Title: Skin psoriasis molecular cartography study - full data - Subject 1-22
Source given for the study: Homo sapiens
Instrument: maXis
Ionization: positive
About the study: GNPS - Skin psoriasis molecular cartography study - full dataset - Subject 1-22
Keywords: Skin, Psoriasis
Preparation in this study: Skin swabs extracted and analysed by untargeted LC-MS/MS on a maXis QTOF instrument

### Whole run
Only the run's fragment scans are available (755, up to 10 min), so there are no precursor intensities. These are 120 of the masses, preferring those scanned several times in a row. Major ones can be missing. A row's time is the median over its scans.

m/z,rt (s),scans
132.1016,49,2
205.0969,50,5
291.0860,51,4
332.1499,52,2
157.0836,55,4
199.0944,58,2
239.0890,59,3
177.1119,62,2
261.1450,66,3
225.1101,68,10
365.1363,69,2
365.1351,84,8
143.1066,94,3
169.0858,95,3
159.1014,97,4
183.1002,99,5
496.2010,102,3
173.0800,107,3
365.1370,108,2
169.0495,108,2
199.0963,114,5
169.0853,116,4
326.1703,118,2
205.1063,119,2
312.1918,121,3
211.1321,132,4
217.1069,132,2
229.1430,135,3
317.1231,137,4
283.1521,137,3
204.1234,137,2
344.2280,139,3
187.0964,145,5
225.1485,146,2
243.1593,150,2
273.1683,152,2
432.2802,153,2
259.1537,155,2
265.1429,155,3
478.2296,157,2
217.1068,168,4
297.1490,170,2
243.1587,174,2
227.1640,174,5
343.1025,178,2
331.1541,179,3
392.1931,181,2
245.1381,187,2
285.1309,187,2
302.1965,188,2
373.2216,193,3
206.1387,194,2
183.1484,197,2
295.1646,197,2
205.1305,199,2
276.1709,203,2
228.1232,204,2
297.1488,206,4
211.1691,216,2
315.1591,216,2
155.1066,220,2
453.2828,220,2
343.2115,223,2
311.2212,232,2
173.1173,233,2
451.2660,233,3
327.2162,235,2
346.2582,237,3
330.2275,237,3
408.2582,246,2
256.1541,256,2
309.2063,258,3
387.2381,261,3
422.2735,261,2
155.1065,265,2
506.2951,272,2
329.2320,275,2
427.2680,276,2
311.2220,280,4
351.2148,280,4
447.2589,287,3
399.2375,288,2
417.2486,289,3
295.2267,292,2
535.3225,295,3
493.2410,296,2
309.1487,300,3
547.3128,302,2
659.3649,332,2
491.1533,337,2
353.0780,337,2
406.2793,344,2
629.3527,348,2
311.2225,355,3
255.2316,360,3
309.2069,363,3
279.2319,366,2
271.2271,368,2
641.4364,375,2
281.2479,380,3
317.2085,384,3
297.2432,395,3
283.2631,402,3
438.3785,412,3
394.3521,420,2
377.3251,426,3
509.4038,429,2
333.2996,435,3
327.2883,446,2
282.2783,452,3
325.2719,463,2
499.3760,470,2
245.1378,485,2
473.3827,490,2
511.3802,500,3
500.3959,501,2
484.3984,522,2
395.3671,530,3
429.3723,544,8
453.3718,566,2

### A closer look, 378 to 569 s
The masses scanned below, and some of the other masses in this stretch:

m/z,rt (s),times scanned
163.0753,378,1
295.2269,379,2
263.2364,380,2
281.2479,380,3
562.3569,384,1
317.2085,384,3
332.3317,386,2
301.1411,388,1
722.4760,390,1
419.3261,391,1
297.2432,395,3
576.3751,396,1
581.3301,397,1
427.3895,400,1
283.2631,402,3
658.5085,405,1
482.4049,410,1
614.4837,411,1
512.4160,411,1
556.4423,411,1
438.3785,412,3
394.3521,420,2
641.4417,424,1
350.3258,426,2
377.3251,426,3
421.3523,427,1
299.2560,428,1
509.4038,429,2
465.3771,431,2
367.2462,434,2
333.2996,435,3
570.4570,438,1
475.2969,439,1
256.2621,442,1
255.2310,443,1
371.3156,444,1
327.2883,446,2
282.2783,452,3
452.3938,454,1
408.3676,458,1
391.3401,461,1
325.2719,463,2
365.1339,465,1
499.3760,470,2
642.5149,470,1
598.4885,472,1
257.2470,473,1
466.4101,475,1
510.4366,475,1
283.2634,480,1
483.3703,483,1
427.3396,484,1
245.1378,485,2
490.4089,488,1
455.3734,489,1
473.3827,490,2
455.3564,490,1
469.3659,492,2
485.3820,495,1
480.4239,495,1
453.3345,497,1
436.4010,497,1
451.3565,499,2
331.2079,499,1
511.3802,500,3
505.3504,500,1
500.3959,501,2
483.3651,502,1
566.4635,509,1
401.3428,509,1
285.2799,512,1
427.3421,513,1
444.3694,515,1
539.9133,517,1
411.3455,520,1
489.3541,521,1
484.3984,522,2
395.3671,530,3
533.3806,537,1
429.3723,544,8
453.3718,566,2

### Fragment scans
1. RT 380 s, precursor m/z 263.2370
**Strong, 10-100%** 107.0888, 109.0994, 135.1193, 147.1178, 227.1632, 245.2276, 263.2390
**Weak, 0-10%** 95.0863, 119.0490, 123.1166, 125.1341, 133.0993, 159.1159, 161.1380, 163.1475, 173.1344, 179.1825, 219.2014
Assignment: Neutral losses: H2O to 245.2276. Fragments with one fitting formula: 147.1178 C11H15+, 123.1166 C9H15+, 95.0863 C7H11+.

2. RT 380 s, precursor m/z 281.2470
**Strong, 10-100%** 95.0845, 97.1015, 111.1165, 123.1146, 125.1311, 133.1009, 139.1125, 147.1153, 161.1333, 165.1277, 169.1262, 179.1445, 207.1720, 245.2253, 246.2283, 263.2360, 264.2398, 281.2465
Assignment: Composition C18H33O2+; not identified further.
Peak formulas, by exact mass:
- 95.0845 C7H11+ (C11H22O2 lost)
- 97.1015 C7H13+ (C11H20O2 lost)
- 111.1165 C8H15+ (C10H18O2 lost)
- 125.1311 C9H17+ (C9H16O2 lost)
- 133.1009 C10H13+
- 139.1125 C9H15O+ (C9H18O lost)
- 165.1277 C11H17O+ (C7H16O lost)
- 245.2253 C18H29+ (2 H2O lost)
- 263.2360 C18H31O+ (H2O lost)
- 281.2465 C18H33O2+ precursor

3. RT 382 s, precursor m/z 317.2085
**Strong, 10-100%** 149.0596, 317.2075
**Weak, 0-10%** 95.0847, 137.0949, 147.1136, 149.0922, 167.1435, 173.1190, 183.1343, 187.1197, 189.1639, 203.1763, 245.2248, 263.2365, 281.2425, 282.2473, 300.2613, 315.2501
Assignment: No annotation.

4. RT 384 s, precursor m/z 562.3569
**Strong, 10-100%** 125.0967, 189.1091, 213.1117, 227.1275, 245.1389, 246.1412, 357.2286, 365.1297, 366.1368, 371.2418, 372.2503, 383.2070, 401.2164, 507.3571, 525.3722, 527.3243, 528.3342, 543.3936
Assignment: Tentative composition C28H52NO10+. This ion alone may not settle the call.
Peak formulas, by exact mass:
- 125.0967 C8H13O+
- 213.1117 C11H17O4+
- 227.1275 C12H19O4+
- 245.1389 C12H21O5+
- 357.2286 C19H33O6+
- 365.1297 C14H23NO10+•
- 366.1368 C14H24NO10+ (C14H28 lost)
- 371.2418 C20H35O6+ (C8H17NO4 lost)
- 401.2164 C20H33O8+ (C8H19NO2 lost)
- 527.3243 C28H47O9+ (H2O + NH3 lost)

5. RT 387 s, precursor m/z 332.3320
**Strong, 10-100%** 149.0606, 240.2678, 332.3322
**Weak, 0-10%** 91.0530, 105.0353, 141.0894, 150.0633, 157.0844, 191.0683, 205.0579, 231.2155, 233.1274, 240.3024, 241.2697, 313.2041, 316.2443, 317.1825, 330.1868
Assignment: Composition C23H42N+; not identified further.

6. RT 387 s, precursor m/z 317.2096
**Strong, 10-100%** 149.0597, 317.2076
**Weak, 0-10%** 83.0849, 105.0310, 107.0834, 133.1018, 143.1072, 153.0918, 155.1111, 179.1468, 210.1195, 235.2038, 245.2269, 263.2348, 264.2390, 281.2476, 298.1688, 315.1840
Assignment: Fragments with one fitting formula: 143.1072 C8H15O2+, 133.1018 C10H13+, 83.0849 C6H11+.

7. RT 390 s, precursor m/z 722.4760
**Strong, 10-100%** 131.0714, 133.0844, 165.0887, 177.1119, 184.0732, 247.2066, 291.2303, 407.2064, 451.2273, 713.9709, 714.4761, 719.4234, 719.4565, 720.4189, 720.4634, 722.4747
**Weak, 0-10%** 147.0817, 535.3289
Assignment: phosphatidylcholine; PC 32:6; C40H68NO8P; [M+H]+.
Peak formulas, by exact mass:
- 131.0714 C6H11O3+
- 184.0732 C5H15NO4P+
- 247.2066 C17H27O+
- 291.2303 C19H31O2+
- 451.2273 C24H36O6P+
- 722.4747 C40H69NO8P+ precursor

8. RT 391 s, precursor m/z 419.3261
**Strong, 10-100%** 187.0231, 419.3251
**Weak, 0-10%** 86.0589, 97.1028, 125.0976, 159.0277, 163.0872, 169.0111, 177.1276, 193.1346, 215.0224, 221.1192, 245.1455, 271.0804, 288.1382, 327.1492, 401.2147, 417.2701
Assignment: Fragments with one fitting formula: 86.0589 C4H8NO+.

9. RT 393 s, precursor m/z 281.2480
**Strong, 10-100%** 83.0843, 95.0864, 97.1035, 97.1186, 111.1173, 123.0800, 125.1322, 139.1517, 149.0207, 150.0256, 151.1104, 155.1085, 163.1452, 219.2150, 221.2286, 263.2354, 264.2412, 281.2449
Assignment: Composition C18H33O2+; not identified further. Much of the strong signal is not assigned to this ion.

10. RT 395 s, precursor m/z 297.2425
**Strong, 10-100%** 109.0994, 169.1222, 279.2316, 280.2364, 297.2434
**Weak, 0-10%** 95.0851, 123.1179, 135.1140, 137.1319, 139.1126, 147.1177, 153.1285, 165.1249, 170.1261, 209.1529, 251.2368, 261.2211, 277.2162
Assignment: Composition C18H33O3+; not identified further.
Peak formulas, by exact mass:
- 95.0851 C7H11+
- 123.1179 C9H15+ (C9H18O3 lost)
- 137.1319 C10H17+ (C8H16O3 lost)
- 147.1177 C11H15+
- 153.1285 C10H17O+ (C8H16O2 lost)
- 169.1222 C10H17O2+ (C8H16O lost)
- 209.1529 C13H21O2+ (C5H12O lost)
- 251.2368 C17H31O+ (CH2O2 lost)
- 261.2211 C18H29O+ (2 H2O lost)
- 279.2316 C18H31O2+ (H2O lost)
- 297.2434 C18H33O3+ precursor

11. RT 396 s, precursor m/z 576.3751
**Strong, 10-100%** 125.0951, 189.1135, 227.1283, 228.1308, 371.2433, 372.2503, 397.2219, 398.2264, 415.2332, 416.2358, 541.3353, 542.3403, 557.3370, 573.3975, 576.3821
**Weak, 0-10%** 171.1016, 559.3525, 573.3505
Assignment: Composition C29H54NO10+; not identified further. Likely class: Glycerolipids.
Peak formulas, by exact mass:
- 125.0951 C8H13O+
- 171.1016 C9H15O3+
- 189.1135 C12H15NO+•
- 227.1283 C12H19O4+
- 371.2433 C20H35O6+
- 415.2332 C21H35O8+ (C8H19NO2 lost)
- 541.3353 C29H49O9+ (H2O + NH3 lost)

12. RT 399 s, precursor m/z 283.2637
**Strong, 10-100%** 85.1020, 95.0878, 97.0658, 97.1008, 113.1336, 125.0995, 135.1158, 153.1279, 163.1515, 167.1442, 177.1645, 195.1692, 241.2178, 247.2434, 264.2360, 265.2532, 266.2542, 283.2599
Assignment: Tentative formulas, best first: C18H35O2+ 0.93. If right, neutral C18H34O2, [M+H]+. If C18H35O2+: peaks explained: 265.2532 C18H33O+, 247.2434 C18H31+, 241.2178 C15H29O2+, 167.1442 C11H19O+, 153.1279 C10H17O+, 135.1158 C10H15+, 113.1336 C8H17+, 97.1008 C7H13+, 97.0658 C6H9O+, 85.1020 C6H13+. Neutral losses: H2O to 265.2532, 2 H2O to 247.2434, C3H6 to 241.2178.

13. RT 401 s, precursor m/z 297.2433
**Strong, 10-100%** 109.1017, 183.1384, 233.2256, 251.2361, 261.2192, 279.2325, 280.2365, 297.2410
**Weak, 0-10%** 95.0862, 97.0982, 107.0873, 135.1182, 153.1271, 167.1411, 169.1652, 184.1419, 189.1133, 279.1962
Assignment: Ion C18H33O3+, likely [M+H]+ of C18H32O3; structure open.
Peak formulas, by exact mass:
- 95.0862 C7H11+
- 109.1017 C8H13+ (C10H20O3 lost)
- 153.1271 C10H17O+ (C8H16O2 lost)
- 183.1384 C11H19O2+ (C7H14O lost)
- 233.2256 C17H29+ (CH2O2 + H2O lost)
- 251.2361 C17H31O+ (CH2O2 lost)
- 261.2192 C18H29O+ (2 H2O lost)
- 279.2325 C18H31O2+ (H2O lost)
- 297.2410 C18H33O3+ precursor

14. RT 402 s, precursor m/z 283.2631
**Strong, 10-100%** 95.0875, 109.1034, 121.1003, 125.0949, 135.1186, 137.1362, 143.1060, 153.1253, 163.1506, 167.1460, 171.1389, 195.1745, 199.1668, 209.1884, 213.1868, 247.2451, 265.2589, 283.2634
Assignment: Composition C18H35O2+; not identified further. Much of the strong signal is not assigned to this ion.

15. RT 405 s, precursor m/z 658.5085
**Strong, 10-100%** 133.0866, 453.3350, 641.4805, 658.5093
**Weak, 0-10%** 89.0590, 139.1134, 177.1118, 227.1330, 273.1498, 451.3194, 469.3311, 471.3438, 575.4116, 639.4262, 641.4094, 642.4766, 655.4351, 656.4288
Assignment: Tentative composition C33H72NO11+. A better scan would help confirm this.

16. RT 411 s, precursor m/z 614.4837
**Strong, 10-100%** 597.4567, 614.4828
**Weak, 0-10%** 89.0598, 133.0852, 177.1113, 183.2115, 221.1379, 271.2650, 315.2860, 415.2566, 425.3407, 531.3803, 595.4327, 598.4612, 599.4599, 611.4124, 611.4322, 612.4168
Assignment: Ion C31H68NO10+, likely [M+NH4]+ of C31H64O10; structure open. Likely class: Organooxygen compounds.
Peak formulas, by exact mass:
- 89.0598 C4H9O2+
- 133.0852 C6H13O3+
- 177.1113 C8H17O4+
- 183.2115 C13H27+
- 221.1379 C10H21O5+
- 271.2650 C17H35O2+
- 415.2566 C18H39O10+ (C13H29N lost)
- 597.4567 C31H65O10+ (NH3 lost)
- 614.4828 C31H68NO10+ precursor

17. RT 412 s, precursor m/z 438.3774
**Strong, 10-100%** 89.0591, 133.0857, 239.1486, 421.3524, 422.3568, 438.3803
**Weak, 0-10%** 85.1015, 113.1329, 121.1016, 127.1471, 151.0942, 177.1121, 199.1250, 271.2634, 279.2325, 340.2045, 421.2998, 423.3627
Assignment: Ion C23H52NO6+, likely [M+NH4]+ of C23H48O6; structure open. Likely class: Organooxygen compounds.
Possible structures for C23H48O6 [M+NH4]+ (probability):
- 0.37 2-[2-[2-[2-(2-tridecoxyethoxy)ethoxy]ethoxy]ethoxy]ethanol, CCCCCCCCCCCCCOCCOCCOCCOCCOCCO
- 0.03 CCCCCCCCCCC(C)COCCOCCOCCOCCOCCO (in silico)
- 0.60 not listed
Peak formulas, by exact mass:
- 127.1471 C9H19+
- 239.1486 C10H23O6+ (C13H29N lost)
- 421.3524 C23H49O6+ (NH3 lost)
- 438.3803 C23H52NO6+ precursor

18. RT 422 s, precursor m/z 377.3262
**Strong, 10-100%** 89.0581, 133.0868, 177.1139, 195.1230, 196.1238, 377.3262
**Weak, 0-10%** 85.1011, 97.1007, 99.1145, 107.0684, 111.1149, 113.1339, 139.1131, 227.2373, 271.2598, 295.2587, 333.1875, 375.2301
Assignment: Ion C21H45O5+, likely [M+H]+ of C21H44O5; structure open. A better scan would help confirm this.
Possible structures for C21H44O5 [M+H]+ (probability):
- 0.31 2-[2-[2-(2-tridecoxyethoxy)ethoxy]ethoxy]ethanol, CCCCCCCCCCCCCOCCOCCOCCOCCO
- 0.05 2-[2-[2-(2-tridecan-6-yloxyethoxy)ethoxy]ethoxy]ethanol, CCCCCCCC(CCCCC)OCCOCCOCCOCCO
- 0.05 2-[2-[2-(2-tridecan-5-yloxyethoxy)ethoxy]ethoxy]ethanol, CCCCCCCCC(CCCC)OCCOCCOCCOCCO
- 0.04 2-[2-[2-(2-tridecan-7-yloxyethoxy)ethoxy]ethoxy]ethanol, CCCCCCC(CCCCCC)OCCOCCOCCOCCO
- 0.03 1-[2-[2-[2-(2-pentoxyethoxy)ethoxy]ethoxy]ethoxy]octane, CCCCCCCCOCCOCCOCCOCCOCCCCC
- 0.52 not listed
Peak formulas, by exact mass:
- 85.1011 C6H13+
- 97.1007 C7H13+
- 195.1230 C8H19O5+ (C13H26 lost)
- 227.2373 C15H31O+ (C6H14O4 lost)
- 377.3262 C21H45O5+ precursor

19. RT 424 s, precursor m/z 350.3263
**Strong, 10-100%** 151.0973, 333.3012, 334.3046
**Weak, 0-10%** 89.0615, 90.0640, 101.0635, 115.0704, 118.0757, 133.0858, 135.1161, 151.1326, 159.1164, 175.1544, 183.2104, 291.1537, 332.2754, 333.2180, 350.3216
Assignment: Tentative composition C19H44NO4+. A better scan would help confirm this.
Possible structures for C19H40O4 [M+NH4]+ (probability):
- 0.32 2-[2-(2-tridecoxyethoxy)ethoxy]ethanol, CCCCCCCCCCCCCOCCOCCOCCO
- 0.68 not listed
Peak formulas, by exact mass:
- 151.0973 C6H15O4+ (C13H29N lost)
- 333.3012 C19H41O4+ (NH3 lost)

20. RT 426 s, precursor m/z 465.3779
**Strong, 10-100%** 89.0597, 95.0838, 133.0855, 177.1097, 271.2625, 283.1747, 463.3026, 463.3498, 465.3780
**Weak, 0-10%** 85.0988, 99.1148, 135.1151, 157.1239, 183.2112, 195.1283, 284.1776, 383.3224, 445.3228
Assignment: Ion C25H53O7+, likely [M+H]+ of C25H52O7; structure open. A better scan would help confirm this.
Possible structures for C25H52O7 [M+H]+ (probability):
- 0.31 CCCCCCCCCCCCCOCCOCCOCCOCCOCCOCCO
- 0.05 CCCCCCCOCCOCCOCCOCCOCCOCCOCCCCCC
- 0.05 CC(C)CCCCCCCCCCOCCOCCOCCOCCOCCOCCO
- 0.04 CCCCCCCCOCCOCCOCCOCCOCCOCCOCCCCC
- 0.04 CCCCCCC(CCCCC)COCCOCCOCCOCCOCCOCCO
- 0.51 not listed
Peak formulas, by exact mass:
- 183.2112 C13H27+
- 271.2625 C17H35O2+ (C8H18O5 lost)
- 283.1747 C12H27O7+ (C13H26 lost)
- 465.3780 C25H53O7+ precursor

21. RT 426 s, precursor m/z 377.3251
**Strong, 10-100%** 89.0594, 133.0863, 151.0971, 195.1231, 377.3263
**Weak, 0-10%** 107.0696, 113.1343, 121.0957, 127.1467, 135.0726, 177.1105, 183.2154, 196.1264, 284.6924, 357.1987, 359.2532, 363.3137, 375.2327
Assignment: Ion C21H45O5+, likely [M+H]+ of C21H44O5; structure open. Likely class: Organooxygen compounds.
Possible structures for C21H44O5 [M+H]+ (probability):
- 0.38 2-[2-[2-(2-tridecoxyethoxy)ethoxy]ethoxy]ethanol, CCCCCCCCCCCCCOCCOCCOCCOCCO
- 0.03 2-[2-[2-(2-tridecan-6-yloxyethoxy)ethoxy]ethoxy]ethanol, CCCCCCCC(CCCCC)OCCOCCOCCOCCO
- 0.03 2-[2-[2-(2-tridecan-5-yloxyethoxy)ethoxy]ethoxy]ethanol, CCCCCCCCC(CCCC)OCCOCCOCCOCCO
- 0.03 2-[2-[2-(2-tridecan-7-yloxyethoxy)ethoxy]ethoxy]ethanol, CCCCCCC(CCCCCC)OCCOCCOCCOCCO
- 0.53 not listed
Peak formulas, by exact mass:
- 107.0696 C4H11O3+
- 151.0971 C6H15O4+
- 195.1231 C8H19O5+ (C13H26 lost)
- 377.3263 C21H45O5+ precursor

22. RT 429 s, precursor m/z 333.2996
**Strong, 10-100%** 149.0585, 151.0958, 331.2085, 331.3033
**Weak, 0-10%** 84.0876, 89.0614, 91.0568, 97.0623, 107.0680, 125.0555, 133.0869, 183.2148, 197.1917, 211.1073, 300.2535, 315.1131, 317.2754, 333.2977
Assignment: Tentative composition C19H41O4+.

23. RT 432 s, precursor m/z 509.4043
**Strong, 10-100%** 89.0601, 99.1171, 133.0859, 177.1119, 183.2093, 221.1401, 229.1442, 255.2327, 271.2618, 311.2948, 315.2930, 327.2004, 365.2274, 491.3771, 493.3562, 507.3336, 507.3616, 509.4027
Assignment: Tentative composition C27H57O8+.
Possible structures for C27H56O8 [M+H]+ (probability):
- 0.08 CCCCCCCC(CCCCC)OCCOCCOCCOCCOCCOCCOCCO
- 0.06 CCCCCCCCC(CCCC)OCCOCCOCCOCCOCCOCCOCCO
- 0.05 CCCCCCCCCCCCCOCCOCCOCCOCCOCCOCCOCCO
- 0.05 CC(C)CCCCCCCCCCOCCOCCOCCOCCOCCOCCOCCO
- 0.04 CCCCC(CCCC)(CCCC)OCCOCCOCCOCCOCCOCCOCCO
- 0.72 not listed
Peak formulas, by exact mass:
- 99.1171 C7H15+
- 183.2093 C13H27+
- 229.1442 C12H21O4+
- 255.2327 C16H31O2+
- 271.2618 C17H35O2+
- 327.2004 C14H31O8+ (C13H26 lost)
- 509.4027 C27H57O8+ precursor

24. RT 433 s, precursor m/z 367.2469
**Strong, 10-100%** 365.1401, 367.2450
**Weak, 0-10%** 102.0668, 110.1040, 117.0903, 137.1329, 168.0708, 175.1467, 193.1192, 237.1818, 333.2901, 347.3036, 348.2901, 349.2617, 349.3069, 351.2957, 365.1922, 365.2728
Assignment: Fragments with one fitting formula: 137.1329 C10H17+.

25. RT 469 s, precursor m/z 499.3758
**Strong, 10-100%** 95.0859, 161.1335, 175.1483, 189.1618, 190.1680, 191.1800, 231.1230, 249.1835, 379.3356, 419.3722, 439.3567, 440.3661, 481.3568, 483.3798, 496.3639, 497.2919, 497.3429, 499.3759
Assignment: Tentative composition C32H51O4+.

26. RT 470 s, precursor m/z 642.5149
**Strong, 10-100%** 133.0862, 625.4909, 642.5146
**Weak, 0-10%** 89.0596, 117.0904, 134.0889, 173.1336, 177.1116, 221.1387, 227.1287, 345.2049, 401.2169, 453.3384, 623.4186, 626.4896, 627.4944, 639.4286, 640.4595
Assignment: Tentative composition C33H72NO10+.
Possible structures for C33H68O10 [M+NH4]+ (probability):
- 0.14 CCCCCCCCCCCCCCCOCCOCCOCCOCCOCCOCCOCCOCCOCCO
- 0.86 not listed
Peak formulas, by exact mass:
- 89.0596 C4H9O2+
- 117.0904 C6H13O2+
- 133.0862 C6H13O3+
- 173.1336 C13H17+
- 177.1116 C8H17O4+
- 221.1387 C10H21O5+
- 227.1287 C12H19O4+
- 453.3384 C23H49O8+ (C10H23NO2 lost)
- 625.4909 C33H69O10+ (NH3 lost)
- 642.5146 C33H72NO10+ precursor

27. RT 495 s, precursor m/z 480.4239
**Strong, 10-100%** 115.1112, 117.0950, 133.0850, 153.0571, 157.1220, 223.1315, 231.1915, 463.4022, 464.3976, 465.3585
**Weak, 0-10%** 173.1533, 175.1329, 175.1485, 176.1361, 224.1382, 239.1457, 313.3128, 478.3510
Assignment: Composition C26H58NO6+; not identified further. Likely class: Organooxygen compounds. A better scan would help confirm this.
Peak formulas, by exact mass:
- 115.1112 C7H15O+
- 157.1220 C9H17O2+
- 173.1533 C10H21O2+
- 175.1329 C9H19O3+
- 175.1485 C13H19+
- 463.4022 C26H55O6+ (NH3 lost)
- 464.3976 C25H54NO6+ (CH4 lost)

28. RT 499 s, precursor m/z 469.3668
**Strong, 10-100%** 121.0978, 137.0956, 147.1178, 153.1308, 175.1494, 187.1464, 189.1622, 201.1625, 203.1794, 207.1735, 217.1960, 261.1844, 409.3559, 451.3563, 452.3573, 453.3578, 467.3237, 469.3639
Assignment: Composition C31H49O3+; not identified further.
Peak formulas, by exact mass:
- 137.0956 C9H13O+
- 147.1178 C11H15+
- 189.1622 C14H21+
- 201.1625 C15H21+
- 203.1794 C15H23+
- 207.1735 C14H23O+
- 217.1960 C16H25+
- 261.1844 C17H25O2+
- 451.3563 C31H47O2+ (H2O lost)
- 469.3639 C31H49O3+ precursor

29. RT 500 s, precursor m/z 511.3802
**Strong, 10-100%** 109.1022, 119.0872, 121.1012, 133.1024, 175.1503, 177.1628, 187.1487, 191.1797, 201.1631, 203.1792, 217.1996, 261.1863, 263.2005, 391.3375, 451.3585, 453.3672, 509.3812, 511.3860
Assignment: Composition C33H51O4+; not identified further. Likely class: Prenol lipids.
Peak formulas, by exact mass:
- 109.1022 C8H13+
- 121.1012 C9H13+
- 177.1628 C13H21+
- 187.1487 C14H19+
- 191.1797 C14H23+
- 201.1631 C15H21+
- 203.1792 C15H23+
- 261.1863 C17H25O2+
- 263.2005 C17H27O2+
- 391.3375 C29H43+ (C4H8O4 lost)
- 451.3585 C31H47O2+ (C2H4O2 lost)

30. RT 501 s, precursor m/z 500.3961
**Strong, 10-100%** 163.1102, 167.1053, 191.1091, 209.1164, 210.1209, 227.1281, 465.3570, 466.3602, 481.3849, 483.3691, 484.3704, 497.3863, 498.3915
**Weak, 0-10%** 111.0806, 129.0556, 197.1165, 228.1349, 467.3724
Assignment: Ion C28H54NO6+, likely [M+NH4]+ of C28H50O6; structure open.
Peak formulas, by exact mass:
- 111.0806 C7H11O+
- 129.0556 C6H9O3+
- 167.1053 C10H15O2+
- 197.1165 C11H17O3+
- 209.1164 C12H17O3+
- 227.1281 C12H19O4+
- 465.3570 C28H49O5+ (H2O + NH3 lost)
- 483.3691 C28H51O6+ (NH3 lost)

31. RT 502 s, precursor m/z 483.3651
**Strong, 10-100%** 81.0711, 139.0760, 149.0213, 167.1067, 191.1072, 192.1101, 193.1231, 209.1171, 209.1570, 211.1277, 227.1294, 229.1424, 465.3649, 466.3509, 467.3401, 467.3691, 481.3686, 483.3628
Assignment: Not annotated.

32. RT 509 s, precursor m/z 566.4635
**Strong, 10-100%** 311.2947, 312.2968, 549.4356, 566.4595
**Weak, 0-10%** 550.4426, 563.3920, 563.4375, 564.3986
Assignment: [M+NH4]+ of C30H60O8; a weak lead is CCCCCCCCCCCCCCCCCC(=O)OCCOCCOCCOCCOCCOCCO or something close to it. Likely class: Fatty Acyls.
Possible structures for C30H60O8 [M+NH4]+ (probability):
- 0.41 CCCCCCCCCCCCCCCCCC(=O)OCCOCCOCCOCCOCCOCCO
- 0.59 not listed
Peak formulas, by exact mass:
- 311.2947 C20H39O2+
- 549.4356 C30H61O8+ (NH3 lost)
- 566.4595 C30H64NO8+ precursor

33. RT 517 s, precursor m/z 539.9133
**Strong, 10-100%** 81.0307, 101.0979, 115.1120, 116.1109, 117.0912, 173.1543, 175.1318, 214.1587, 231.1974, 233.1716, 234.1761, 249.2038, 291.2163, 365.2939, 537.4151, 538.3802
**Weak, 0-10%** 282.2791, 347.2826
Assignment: Fragments with one fitting formula: 173.1543 C10H21O2+.

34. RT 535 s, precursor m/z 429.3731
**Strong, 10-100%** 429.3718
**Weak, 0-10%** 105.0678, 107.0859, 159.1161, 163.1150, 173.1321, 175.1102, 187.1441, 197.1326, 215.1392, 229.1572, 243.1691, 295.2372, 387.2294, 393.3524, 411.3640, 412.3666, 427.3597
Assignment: Composition C29H49O2+; not identified further.
Peak formulas, by exact mass:
- 107.0859 C8H11+
- 159.1161 C12H15+
- 173.1321 C13H17+
- 175.1102 C12H15O+
- 197.1326 C15H17+
- 229.1572 C16H21O+
- 393.3524 C29H45+ (2 H2O lost)
- 411.3640 C29H47O+ (H2O lost)
- 429.3718 C29H49O2+ precursor

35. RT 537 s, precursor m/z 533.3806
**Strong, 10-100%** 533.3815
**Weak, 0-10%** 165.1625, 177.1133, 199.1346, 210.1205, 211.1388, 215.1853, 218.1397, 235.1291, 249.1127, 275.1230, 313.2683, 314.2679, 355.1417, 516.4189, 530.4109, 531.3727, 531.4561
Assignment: Not annotated.

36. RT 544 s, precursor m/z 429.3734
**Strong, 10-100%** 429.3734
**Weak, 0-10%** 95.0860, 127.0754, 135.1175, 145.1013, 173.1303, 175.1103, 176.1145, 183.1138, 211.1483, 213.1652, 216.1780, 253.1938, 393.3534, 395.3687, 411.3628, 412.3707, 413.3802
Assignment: Composition C29H49O2+; not identified further. Likely class: Steroids and steroid derivatives.
Peak formulas, by exact mass:
- 95.0860 C7H11+
- 127.0754 C7H11O2+
- 135.1175 C10H15+
- 145.1013 C11H13+
- 175.1103 C12H15O+
- 211.1483 C16H19+
- 213.1652 C16H21+
- 393.3534 C29H45+ (2 H2O lost)
- 411.3628 C29H47O+ (H2O lost)
- 412.3707 C29H48O+•
- 429.3734 C29H49O2+ precursor

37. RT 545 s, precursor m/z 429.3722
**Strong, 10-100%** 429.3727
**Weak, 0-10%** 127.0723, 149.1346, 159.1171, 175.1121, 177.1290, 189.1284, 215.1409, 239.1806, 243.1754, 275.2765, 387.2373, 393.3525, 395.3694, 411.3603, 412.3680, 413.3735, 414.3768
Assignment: Composition C29H49O2+; not identified further.
Peak formulas, by exact mass:
- 159.1171 C12H15+
- 175.1121 C12H15O+
- 189.1284 C13H17O+
- 243.1754 C17H23O+ (C12H26O lost)
- 393.3525 C29H45+ (2 H2O lost)
- 411.3603 C29H47O+ (H2O lost)
- 412.3680 C29H48O+•
- 429.3727 C29H49O2+ precursor

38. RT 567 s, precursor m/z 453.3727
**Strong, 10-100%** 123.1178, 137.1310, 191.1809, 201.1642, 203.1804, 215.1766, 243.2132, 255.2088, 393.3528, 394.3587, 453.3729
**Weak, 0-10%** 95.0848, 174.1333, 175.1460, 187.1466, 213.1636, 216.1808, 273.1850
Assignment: Composition C31H49O2+; not identified further. Likely class: Prenol lipids.
Possible structures (probability):
- 0.08 COC(=O)C12CCC(C)(C)CC1C1=CCC3C4(C)CC=CC(C)(C)C4CCC3(C)C1(C)CC2 as [M+H]+
- 0.08 COC(=O)C12CCC(C)(C)CC1C1=CCC3C4(C)CCC(O)C(C)(C)C4CCC3(C)C1(C)CC2 as [M+H-H2O]+
- 0.84 not listed
Peak formulas, by exact mass:
- 95.0848 C7H11+
- 123.1178 C9H15+
- 187.1466 C14H19+
- 201.1642 C15H21+
- 203.1804 C15H23+
- 213.1636 C16H21+
- 255.2088 C19H27+ (C12H22O2 lost)
- 273.1850 C18H25O2+ (C13H24 lost)
- 393.3528 C29H45+ (C2H4O2 lost)
- 453.3729 C31H49O2+ precursor

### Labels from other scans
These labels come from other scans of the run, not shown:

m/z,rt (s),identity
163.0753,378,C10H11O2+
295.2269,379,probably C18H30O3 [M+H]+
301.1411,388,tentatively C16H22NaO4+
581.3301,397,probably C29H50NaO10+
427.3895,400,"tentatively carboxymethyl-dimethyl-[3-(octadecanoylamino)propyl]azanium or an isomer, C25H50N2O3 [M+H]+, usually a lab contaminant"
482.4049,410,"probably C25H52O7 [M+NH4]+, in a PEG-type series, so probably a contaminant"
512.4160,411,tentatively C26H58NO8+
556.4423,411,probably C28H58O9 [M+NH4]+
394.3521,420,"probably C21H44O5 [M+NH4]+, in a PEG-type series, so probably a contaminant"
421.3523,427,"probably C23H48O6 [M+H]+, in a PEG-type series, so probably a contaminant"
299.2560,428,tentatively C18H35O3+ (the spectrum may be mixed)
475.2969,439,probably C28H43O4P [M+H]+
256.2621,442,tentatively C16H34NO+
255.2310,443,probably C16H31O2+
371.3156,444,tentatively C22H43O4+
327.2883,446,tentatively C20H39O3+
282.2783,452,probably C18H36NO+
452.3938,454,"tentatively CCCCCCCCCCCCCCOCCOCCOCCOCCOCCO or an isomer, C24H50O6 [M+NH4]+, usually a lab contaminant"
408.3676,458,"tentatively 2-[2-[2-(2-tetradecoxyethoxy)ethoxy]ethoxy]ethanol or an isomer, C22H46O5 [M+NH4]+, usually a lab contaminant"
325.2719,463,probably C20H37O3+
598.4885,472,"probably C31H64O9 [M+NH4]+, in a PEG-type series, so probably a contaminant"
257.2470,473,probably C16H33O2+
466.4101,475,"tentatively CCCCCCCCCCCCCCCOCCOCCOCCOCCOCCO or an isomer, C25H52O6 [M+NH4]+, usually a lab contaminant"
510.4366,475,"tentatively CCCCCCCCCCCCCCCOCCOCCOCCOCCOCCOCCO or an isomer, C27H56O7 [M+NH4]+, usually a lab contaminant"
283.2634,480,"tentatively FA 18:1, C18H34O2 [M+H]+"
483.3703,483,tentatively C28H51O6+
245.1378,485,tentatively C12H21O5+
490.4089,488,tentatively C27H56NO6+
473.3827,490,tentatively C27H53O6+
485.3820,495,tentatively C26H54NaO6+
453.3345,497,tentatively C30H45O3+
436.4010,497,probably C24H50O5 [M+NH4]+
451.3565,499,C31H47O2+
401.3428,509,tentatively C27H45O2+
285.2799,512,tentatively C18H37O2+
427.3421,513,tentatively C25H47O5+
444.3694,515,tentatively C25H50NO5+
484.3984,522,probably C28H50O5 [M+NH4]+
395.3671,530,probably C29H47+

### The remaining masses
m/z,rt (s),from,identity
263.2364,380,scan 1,unlabelled
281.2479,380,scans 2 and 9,C18H33O2+
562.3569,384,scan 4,tentatively C28H52NO10+
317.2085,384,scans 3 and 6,unlabelled
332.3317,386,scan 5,probably C23H42N+
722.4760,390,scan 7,"PC 32:6, C40H68NO8P [M+H]+"
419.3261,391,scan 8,unlabelled
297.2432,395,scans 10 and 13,probably C18H32O3 [M+H]+
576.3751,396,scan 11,C29H54NO10+
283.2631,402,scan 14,probably C18H35O2+ (the spectrum may be mixed)
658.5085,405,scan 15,tentatively C33H72NO11+
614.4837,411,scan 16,probably C31H64O10 [M+NH4]+
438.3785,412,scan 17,"probably C23H48O6 [M+NH4]+, in a PEG-type series, so probably a contaminant"
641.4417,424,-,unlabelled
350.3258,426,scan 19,"tentatively C19H44NO4+, in a PEG-type series, so probably a contaminant"
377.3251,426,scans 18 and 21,"probably C21H44O5 [M+H]+, in a PEG-type series, so probably a contaminant"
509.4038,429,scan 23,"tentatively C27H57O8+, in a PEG-type series, so probably a contaminant"
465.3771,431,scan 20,"probably C25H52O7 [M+H]+, in a PEG-type series, so probably a contaminant"
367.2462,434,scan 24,unlabelled
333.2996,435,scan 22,"tentatively C19H41O4+, in a PEG-type series, so probably a contaminant"
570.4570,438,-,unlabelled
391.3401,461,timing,"probably [M+H]+ of the molecule that gives 408.3676 (C22H46O5), usually a lab contaminant"
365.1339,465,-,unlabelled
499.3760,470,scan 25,tentatively C32H51O4+
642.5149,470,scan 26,"tentatively C33H72NO10+, in a PEG-type series, so probably a contaminant"
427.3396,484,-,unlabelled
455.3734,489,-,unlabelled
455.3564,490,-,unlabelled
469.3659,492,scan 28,C31H49O3+
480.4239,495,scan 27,probably C26H58NO6+
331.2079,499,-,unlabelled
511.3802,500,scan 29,C33H51O4+
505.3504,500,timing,probably [M+Na]+ of the molecule that gives 500.3959 (C28H50O6)
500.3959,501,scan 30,probably C28H50O6 [M+NH4]+
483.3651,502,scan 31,unlabelled
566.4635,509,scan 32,"tentatively CCCCCCCCCCCCCCCCCC(=O)OCCOCCOCCOCCOCCOCCO or an isomer, C30H60O8 [M+NH4]+, usually a lab contaminant"
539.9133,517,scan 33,unlabelled
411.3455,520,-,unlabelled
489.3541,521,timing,probably [M+Na]+ of the molecule that gives 484.3984 (C28H50O5)
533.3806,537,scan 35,unlabelled
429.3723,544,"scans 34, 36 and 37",C29H49O2+
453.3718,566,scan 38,C31H49O2+

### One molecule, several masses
- At 458 s, 2 masses probably come from one molecule, tentatively 2-[2-[2-(2-tetradecoxyethoxy)ethoxy]ethoxy]ethanol or an isomer (C22H46O5), usually a lab contaminant: 408.3676 [M+NH4]+ and 391.3401 [M+H]+.
- At 501 s, 2 masses probably come from one molecule, C28H50O6: 500.3959 [M+NH4]+ and 505.3504 [M+Na]+.
- At 522 s, 2 masses probably come from one molecule, C28H50O5: 484.3984 [M+NH4]+ and 489.3541 [M+Na]+.